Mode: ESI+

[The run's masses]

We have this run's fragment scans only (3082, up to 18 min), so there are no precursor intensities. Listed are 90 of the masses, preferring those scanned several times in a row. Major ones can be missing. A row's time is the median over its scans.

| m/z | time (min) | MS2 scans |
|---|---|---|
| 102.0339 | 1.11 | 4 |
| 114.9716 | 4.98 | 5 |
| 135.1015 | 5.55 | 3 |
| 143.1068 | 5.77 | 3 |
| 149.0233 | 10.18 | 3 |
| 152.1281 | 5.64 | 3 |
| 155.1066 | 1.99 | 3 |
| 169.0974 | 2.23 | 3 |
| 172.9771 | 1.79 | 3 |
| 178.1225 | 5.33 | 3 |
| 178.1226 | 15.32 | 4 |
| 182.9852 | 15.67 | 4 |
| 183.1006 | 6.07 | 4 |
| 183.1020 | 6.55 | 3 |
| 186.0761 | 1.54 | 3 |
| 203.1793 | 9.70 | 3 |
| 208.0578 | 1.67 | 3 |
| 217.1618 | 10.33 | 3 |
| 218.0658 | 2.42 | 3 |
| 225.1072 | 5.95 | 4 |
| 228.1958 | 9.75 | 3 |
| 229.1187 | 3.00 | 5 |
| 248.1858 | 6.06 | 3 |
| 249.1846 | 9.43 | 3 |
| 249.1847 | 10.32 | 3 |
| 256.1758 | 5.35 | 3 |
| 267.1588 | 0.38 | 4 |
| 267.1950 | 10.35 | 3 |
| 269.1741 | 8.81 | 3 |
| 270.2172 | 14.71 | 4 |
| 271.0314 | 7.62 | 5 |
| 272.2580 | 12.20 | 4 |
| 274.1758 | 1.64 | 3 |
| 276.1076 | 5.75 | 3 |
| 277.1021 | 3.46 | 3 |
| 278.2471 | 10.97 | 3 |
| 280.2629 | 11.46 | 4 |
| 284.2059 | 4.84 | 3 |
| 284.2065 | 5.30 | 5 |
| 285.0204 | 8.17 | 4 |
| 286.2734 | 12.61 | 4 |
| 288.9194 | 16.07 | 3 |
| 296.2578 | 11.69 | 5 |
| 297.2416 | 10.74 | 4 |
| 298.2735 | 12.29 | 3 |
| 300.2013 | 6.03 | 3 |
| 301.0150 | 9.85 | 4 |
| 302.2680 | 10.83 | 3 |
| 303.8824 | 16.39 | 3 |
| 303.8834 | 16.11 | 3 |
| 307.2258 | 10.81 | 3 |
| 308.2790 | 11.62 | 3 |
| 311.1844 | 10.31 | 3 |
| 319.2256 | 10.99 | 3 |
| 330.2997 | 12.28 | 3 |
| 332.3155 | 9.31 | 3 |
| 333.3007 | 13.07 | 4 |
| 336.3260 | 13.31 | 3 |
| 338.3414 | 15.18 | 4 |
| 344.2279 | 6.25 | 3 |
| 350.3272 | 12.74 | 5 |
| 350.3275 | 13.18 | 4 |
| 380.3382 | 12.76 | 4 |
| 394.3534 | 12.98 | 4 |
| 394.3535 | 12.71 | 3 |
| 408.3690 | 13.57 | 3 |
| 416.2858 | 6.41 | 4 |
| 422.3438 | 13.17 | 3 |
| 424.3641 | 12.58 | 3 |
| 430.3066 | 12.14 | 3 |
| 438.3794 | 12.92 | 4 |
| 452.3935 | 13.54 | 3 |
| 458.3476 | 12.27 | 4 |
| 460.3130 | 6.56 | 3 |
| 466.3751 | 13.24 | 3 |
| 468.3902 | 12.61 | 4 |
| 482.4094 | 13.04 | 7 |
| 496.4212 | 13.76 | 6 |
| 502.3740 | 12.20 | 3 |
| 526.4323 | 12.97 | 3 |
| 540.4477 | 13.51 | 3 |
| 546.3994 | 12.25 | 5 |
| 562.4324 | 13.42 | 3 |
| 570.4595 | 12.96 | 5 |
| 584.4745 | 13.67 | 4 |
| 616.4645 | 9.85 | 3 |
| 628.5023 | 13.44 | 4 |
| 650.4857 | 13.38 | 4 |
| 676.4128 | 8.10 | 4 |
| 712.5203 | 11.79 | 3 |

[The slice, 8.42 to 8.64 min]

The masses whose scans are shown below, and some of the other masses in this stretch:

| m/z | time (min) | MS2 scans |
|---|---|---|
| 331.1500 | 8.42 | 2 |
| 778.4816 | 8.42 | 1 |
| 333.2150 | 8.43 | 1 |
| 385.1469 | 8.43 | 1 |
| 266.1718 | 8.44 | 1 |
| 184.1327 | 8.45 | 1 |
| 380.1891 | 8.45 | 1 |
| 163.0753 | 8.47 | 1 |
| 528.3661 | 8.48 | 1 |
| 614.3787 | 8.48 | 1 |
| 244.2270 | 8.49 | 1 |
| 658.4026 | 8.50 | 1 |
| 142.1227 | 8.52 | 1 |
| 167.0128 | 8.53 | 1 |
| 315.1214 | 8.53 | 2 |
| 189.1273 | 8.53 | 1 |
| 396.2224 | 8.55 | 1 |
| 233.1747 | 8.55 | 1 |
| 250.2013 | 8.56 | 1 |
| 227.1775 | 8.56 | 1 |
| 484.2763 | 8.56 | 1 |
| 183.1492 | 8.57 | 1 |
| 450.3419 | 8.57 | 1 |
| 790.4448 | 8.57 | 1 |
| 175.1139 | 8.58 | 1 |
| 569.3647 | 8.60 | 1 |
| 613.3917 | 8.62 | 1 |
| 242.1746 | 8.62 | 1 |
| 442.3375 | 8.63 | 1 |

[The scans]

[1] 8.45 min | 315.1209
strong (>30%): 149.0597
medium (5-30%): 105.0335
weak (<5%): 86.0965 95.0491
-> Tentatively Diethylene glycol dibenzoate, O=C(OCCOCCOC(=O)c1ccccc1)c1ccccc1 (C18H18O5, [M+H]+). Estimated probability 0.60.
Candidates for C18H18O5 [M+H]+, with the chance of each: 60% Diethylene glycol dibenzoate, O=C(OCCOCCOC(=O)c1ccccc1)c1ccccc1 | 40% none of these
Peaks: m/z 149.0597 C9H9O2+ | m/z 105.0335 C7H5O+

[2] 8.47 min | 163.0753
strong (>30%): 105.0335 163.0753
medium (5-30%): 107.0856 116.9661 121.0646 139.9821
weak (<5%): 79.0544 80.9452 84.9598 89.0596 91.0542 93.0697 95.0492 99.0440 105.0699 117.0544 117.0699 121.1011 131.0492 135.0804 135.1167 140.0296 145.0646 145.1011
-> Ion formula C10H11O2+; adduct and structure open. Estimated probability 1.00.
Candidates for C10H10O2 [M+H]+, with the chance of each: 48% Allyl benzoate, C=CCOC(=O)c1ccccc1 | 17% Benzoylacetone, CC(=O)CC(=O)c1ccccc1 | 35% none of these
Peaks: m/z 163.0753 precursor | m/z 121.0646 C8H9O+ | m/z 107.0856 C8H11+ | m/z 105.0335 C7H5O+ | m/z 95.0492 C6H7O+

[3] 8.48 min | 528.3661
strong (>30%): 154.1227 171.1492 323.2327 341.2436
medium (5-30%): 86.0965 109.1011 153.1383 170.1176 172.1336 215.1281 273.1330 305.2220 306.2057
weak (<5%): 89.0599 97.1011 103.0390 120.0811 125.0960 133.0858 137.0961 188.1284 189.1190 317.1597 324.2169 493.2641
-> By mass alone: 172.1336 C9H18NO2+, 153.1383 C9H17N2+, 109.1011 C8H13+, 86.0965 C5H12N+.

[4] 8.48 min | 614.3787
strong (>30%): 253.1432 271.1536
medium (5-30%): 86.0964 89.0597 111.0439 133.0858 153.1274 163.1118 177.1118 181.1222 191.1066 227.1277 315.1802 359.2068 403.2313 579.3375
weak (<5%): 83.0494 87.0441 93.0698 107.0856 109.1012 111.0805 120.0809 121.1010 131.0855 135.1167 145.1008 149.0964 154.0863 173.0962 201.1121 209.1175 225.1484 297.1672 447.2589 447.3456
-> By mass alone: 89.0597 C4H9O2+, 86.0964 C5H12N+.

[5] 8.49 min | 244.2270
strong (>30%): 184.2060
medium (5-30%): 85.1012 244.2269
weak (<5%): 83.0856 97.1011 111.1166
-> Ion C14H30NO2+, likely [M+H]+ of C14H29NO2; structure open. Estimated probability 0.99.
Peaks: m/z 244.2269 precursor | m/z 184.2060 C12H26N+ | m/z 85.1012 C6H13+

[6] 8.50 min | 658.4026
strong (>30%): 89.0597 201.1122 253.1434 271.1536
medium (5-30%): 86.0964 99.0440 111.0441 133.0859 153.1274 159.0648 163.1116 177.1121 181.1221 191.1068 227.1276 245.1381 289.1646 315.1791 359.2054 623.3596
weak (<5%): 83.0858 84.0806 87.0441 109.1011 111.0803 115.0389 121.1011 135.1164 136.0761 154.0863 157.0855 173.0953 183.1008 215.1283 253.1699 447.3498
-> Ranked ion formulas (unconfirmed): C30H60NO14+, score 0.23. By mass alone: 89.0597 C4H9O2+, 86.0964 C5H12N+.

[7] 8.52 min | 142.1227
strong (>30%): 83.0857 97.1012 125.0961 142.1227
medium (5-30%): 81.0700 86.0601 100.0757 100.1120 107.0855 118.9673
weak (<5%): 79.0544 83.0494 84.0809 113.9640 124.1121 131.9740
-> Ion formula C8H16NO+; adduct and structure open. Estimated probability 1.00.
Peaks: m/z 142.1227 precursor | m/z 125.0961 C8H13O+ | m/z 107.0855 C8H11+ | m/z 100.1120 C6H14N+ | m/z 100.0757 C5H10NO+ | m/z 97.1012 C7H13+ | m/z 86.0601 C4H8NO+ | m/z 83.0857 C6H11+ | m/z 81.0700 C6H9+ | m/z 79.0544 C6H7+

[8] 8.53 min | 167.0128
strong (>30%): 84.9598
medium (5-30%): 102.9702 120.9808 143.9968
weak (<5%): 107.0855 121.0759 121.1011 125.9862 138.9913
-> Reads as inorganic or metal-containing ion. Estimated probability 0.80.

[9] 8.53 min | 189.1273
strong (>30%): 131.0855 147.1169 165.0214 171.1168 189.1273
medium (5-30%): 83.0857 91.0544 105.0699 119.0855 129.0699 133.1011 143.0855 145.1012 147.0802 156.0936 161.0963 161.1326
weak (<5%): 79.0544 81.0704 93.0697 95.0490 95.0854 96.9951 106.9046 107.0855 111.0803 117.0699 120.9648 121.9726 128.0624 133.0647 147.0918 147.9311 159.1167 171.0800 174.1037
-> Ion formula C13H17O+; adduct and structure open. Estimated probability 1.00.
Candidates for C13H18O2 [M+H-H2O]+, with the chance of each: 7% CC(=O)C=C=C1C(C)=CC(O)CC1(C)C | 5% C=C1C=CCC(C)(C)C1(O)C=CC(C)=O | 88% none of these
Peaks: m/z 189.1273 precursor | m/z 171.1168 C13H15+ | m/z 161.1326 C12H17+ | m/z 161.0963 C11H13O+ | m/z 156.0936 C12H12+• | m/z 147.1169 C11H15+ | m/z 147.0802 C10H11O+ | m/z 145.1012 C11H13+ | m/z 143.0855 C11H11+ | m/z 133.1011 C10H13+ | m/z 133.0647 C9H9O+ | m/z 131.0855 C10H11+ | m/z 129.0699 C10H9+ | m/z 119.0855 C9H11+ | m/z 111.0803 C7H11O+ | m/z 105.0699 C8H9+ | m/z 91.0544 C7H7+ | m/z 83.0857 C6H11+ | m/z 79.0544 C6H7+

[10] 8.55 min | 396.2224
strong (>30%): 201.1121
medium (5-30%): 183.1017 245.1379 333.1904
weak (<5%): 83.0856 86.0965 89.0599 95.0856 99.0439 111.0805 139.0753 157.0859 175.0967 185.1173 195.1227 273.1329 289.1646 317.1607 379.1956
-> Ion C17H34NO9+; neutral C17H30O9, RDBE 3; structure open.
Peaks: m/z 333.1904 C16H29O7+ | m/z 245.1379 C12H21O5+ | m/z 201.1121 C10H17O4+ | m/z 185.1173 C10H17O3+ | m/z 183.1017 C10H15O3+ | m/z 83.0856 C6H11+

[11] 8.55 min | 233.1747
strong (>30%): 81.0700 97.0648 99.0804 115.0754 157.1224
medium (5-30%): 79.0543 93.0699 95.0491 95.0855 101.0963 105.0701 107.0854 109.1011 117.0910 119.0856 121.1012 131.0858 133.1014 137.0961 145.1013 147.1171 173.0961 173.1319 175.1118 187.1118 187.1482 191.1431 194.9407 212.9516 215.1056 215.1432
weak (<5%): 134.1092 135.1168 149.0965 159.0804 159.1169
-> Ion formula C12H25O4+; adduct and structure open. Estimated probability 0.99.
Peaks: m/z 157.1224 C9H17O2+ | m/z 149.0965 C10H13O+ | m/z 147.1171 C11H15+ | m/z 145.1013 C11H13+ | m/z 137.0961 C9H13O+ | m/z 135.1168 C10H15+ | m/z 133.1014 C10H13+ | m/z 131.0858 C10H11+ | m/z 121.1012 C9H13+ | m/z 119.0856 C9H11+ | m/z 117.0910 C6H13O2+ | m/z 115.0754 C6H11O2+ | m/z 109.1011 C8H13+ | m/z 107.0854 C8H11+ | m/z 105.0701 C8H9+ | m/z 101.0963 C6H13O+ | m/z 99.0804 C6H11O+ | m/z 97.0648 C6H9O+ | m/z 95.0855 C7H11+ | m/z 95.0491 C6H7O+ | m/z 93.0699 C7H9+ | m/z 81.0700 C6H9+ | m/z 79.0543 C6H7+

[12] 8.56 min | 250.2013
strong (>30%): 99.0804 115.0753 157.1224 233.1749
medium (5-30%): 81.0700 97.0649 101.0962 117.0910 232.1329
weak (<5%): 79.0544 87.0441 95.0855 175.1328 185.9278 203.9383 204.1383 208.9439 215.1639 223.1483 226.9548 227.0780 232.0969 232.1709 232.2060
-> Ion C12H28NO4+, likely [M+NH4]+ of C12H24O4; structure open. Estimated probability 0.97.
Peaks: m/z 233.1749 C12H25O4+ | m/z 157.1224 C9H17O2+ | m/z 117.0910 C6H13O2+ | m/z 115.0753 C6H11O2+ | m/z 101.0962 C6H13O+ | m/z 99.0804 C6H11O+ | m/z 97.0649 C6H9O+ | m/z 81.0700 C6H9+

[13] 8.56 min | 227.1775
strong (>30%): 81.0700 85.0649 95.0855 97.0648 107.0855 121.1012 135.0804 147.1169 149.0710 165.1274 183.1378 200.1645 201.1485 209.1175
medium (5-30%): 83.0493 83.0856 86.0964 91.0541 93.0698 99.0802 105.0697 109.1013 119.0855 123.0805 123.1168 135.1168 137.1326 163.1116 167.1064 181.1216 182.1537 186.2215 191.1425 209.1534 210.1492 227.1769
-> Best ion formula, uncertain: C12H23N2O2+. Estimated probability 0.82.
Peaks: m/z 227.1769 precursor | m/z 210.1492 C12H20NO2+ | m/z 200.1645 C11H22NO2+ | m/z 183.1378 C11H19O2+ | m/z 182.1537 C11H20NO+ | m/z 181.1216 C11H17O2+ | m/z 167.1064 C10H15O2+ | m/z 165.1274 C11H17O+ | m/z 163.1116 C11H15O+ | m/z 147.1169 C11H15+ | m/z 137.1326 C10H17+ | m/z 135.1168 C10H15+ | m/z 135.0804 C9H11O+ | m/z 123.1168 C9H15+ | m/z 123.0805 C8H11O+ | m/z 121.1012 C9H13+ | m/z 119.0855 C9H11+ | m/z 109.1013 C8H13+ | m/z 107.0855 C8H11+ | m/z 105.0697 C8H9+ | m/z 99.0802 C6H11O+ | m/z 97.0648 C6H9O+ | m/z 95.0855 C7H11+ | m/z 93.0698 C7H9+ | m/z 91.0541 C7H7+ | m/z 86.0964 C5H12N+ | m/z 85.0649 C5H9O+ | m/z 83.0856 C6H11+ | m/z 83.0493 C5H7O+ | m/z 81.0700 C6H9+

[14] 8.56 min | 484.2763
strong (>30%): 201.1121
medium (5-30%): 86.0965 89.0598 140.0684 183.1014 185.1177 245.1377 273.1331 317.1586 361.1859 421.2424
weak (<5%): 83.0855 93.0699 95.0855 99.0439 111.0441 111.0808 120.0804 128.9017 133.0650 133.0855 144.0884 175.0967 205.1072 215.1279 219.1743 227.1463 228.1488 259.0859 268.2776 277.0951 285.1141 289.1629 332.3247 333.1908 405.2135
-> By mass alone: 89.0598 C4H9O2+, 86.0965 C5H12N+.

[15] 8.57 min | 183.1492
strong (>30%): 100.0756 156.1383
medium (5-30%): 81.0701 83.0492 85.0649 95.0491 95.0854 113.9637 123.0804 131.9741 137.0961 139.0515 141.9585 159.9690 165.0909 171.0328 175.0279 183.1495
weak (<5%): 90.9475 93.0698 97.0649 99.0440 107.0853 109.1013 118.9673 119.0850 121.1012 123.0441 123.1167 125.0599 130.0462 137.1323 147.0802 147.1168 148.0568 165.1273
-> Ion C10H19N2O+, likely [M+H]+ of C10H18N2O; structure open. Estimated probability 0.78.
Peaks: m/z 183.1495 precursor | m/z 156.1383 C9H18NO+ | m/z 137.0961 C9H13O+ | m/z 123.0804 C8H11O+ | m/z 109.1013 C8H13+ | m/z 100.0756 C5H10NO+ | m/z 95.0854 C7H11+ | m/z 95.0491 C6H7O+ | m/z 85.0649 C5H9O+ | m/z 83.0492 C5H7O+ | m/z 81.0701 C6H9+

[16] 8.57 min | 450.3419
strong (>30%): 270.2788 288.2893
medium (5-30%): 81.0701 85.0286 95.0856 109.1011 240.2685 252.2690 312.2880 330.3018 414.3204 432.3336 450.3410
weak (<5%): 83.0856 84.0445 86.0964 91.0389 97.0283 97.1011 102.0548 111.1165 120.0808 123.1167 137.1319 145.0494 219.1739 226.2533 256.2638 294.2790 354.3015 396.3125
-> Ion C23H48NO7+, likely [M+H]+ of C23H47NO7; structure open. Estimated probability 0.86.
Peaks: m/z 450.3410 precursor | m/z 432.3336 C23H46NO6+ | m/z 414.3204 C23H44NO5+ | m/z 330.3018 C19H40NO3+ | m/z 312.2880 C19H38NO2+ | m/z 288.2893 C17H38NO2+ | m/z 270.2788 C17H36NO+ | m/z 252.2690 C17H34N+ | m/z 240.2685 C16H34N+ | m/z 109.1011 C8H13+ | m/z 97.1011 C7H13+ | m/z 97.0283 C5H5O2+ | m/z 95.0856 C7H11+ | m/z 85.0286 C4H5O2+ | m/z 81.0701 C6H9+

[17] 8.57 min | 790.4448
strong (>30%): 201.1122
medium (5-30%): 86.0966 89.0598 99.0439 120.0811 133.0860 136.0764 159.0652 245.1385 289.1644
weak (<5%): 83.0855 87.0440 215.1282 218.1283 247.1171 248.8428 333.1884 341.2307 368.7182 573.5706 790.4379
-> By mass alone: 136.0764 C8H10NO+, 120.0811 C8H10N+, 89.0598 C4H9O2+, 86.0966 C5H12N+.

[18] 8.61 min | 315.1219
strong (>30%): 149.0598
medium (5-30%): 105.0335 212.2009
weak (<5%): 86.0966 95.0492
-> Tentatively Diethylene glycol dibenzoate, O=C(OCCOCCOC(=O)c1ccccc1)c1ccccc1 (C18H18O5, [M+H]+). Estimated probability 0.59.
Candidates for C18H18O5 [M+H]+, with the chance of each: 59% Diethylene glycol dibenzoate, O=C(OCCOCCOC(=O)c1ccccc1)c1ccccc1 | 41% none of these
Peaks: m/z 149.0598 C9H9O2+ | m/z 105.0335 C7H5O+

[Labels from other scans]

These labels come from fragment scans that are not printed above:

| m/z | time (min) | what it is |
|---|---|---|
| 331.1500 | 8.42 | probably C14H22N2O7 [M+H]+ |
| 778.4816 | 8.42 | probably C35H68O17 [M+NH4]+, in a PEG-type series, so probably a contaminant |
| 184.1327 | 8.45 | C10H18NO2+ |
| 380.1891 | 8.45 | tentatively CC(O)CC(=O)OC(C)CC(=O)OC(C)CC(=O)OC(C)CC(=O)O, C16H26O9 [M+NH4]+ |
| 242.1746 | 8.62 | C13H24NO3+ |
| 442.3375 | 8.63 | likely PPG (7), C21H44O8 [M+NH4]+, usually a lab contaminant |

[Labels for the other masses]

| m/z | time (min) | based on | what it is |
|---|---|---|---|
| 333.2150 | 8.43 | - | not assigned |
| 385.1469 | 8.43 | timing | probably [M+Na]+ of the molecule that gives 380.1891 (C16H26O9) |
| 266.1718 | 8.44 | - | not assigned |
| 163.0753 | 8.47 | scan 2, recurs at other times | C10H11O2+ (perhaps background, or a peak's tail) |
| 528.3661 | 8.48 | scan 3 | not assigned |
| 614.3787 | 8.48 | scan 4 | not assigned |
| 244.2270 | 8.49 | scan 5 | probably C14H29NO2 [M+H]+ |
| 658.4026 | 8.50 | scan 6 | not assigned |
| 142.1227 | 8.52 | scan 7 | C8H16NO+ |
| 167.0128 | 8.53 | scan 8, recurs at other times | probably an inorganic or metal-containing ion (perhaps background, or a peak's tail) |
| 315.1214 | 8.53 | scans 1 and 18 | tentatively Diethylene glycol dibenzoate, C18H18O5 [M+H]+, usually a lab contaminant |
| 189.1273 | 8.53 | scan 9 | C13H17O+ |
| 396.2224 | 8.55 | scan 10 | C17H34NO9+ |
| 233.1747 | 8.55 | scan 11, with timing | probably [M+H]+ of the molecule that gives 250.2013 (C12H24O4) |
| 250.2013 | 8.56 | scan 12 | probably C12H24O4 [M+NH4]+ |
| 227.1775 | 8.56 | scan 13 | tentatively C12H23N2O2+ |
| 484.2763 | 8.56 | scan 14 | not assigned |
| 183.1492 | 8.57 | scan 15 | probably C10H18N2O [M+H]+ |
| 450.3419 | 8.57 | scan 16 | probably C23H47NO7 [M+H]+ |
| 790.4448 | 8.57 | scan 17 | not assigned |
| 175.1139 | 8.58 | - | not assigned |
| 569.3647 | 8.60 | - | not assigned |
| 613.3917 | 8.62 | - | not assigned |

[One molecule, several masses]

- At 8.45 min, 2 masses probably come from one molecule, tentatively CC(O)CC(=O)OC(C)CC(=O)OC(C)CC(=O)OC(C)CC(=O)O (C16H26O9): 380.1891 [M+NH4]+ and 385.1469 [M+Na]+.
- At 8.56 min, 2 masses probably come from one molecule, C12H24O4: 250.2013 [M+NH4]+ and 233.1747 [M+H]+.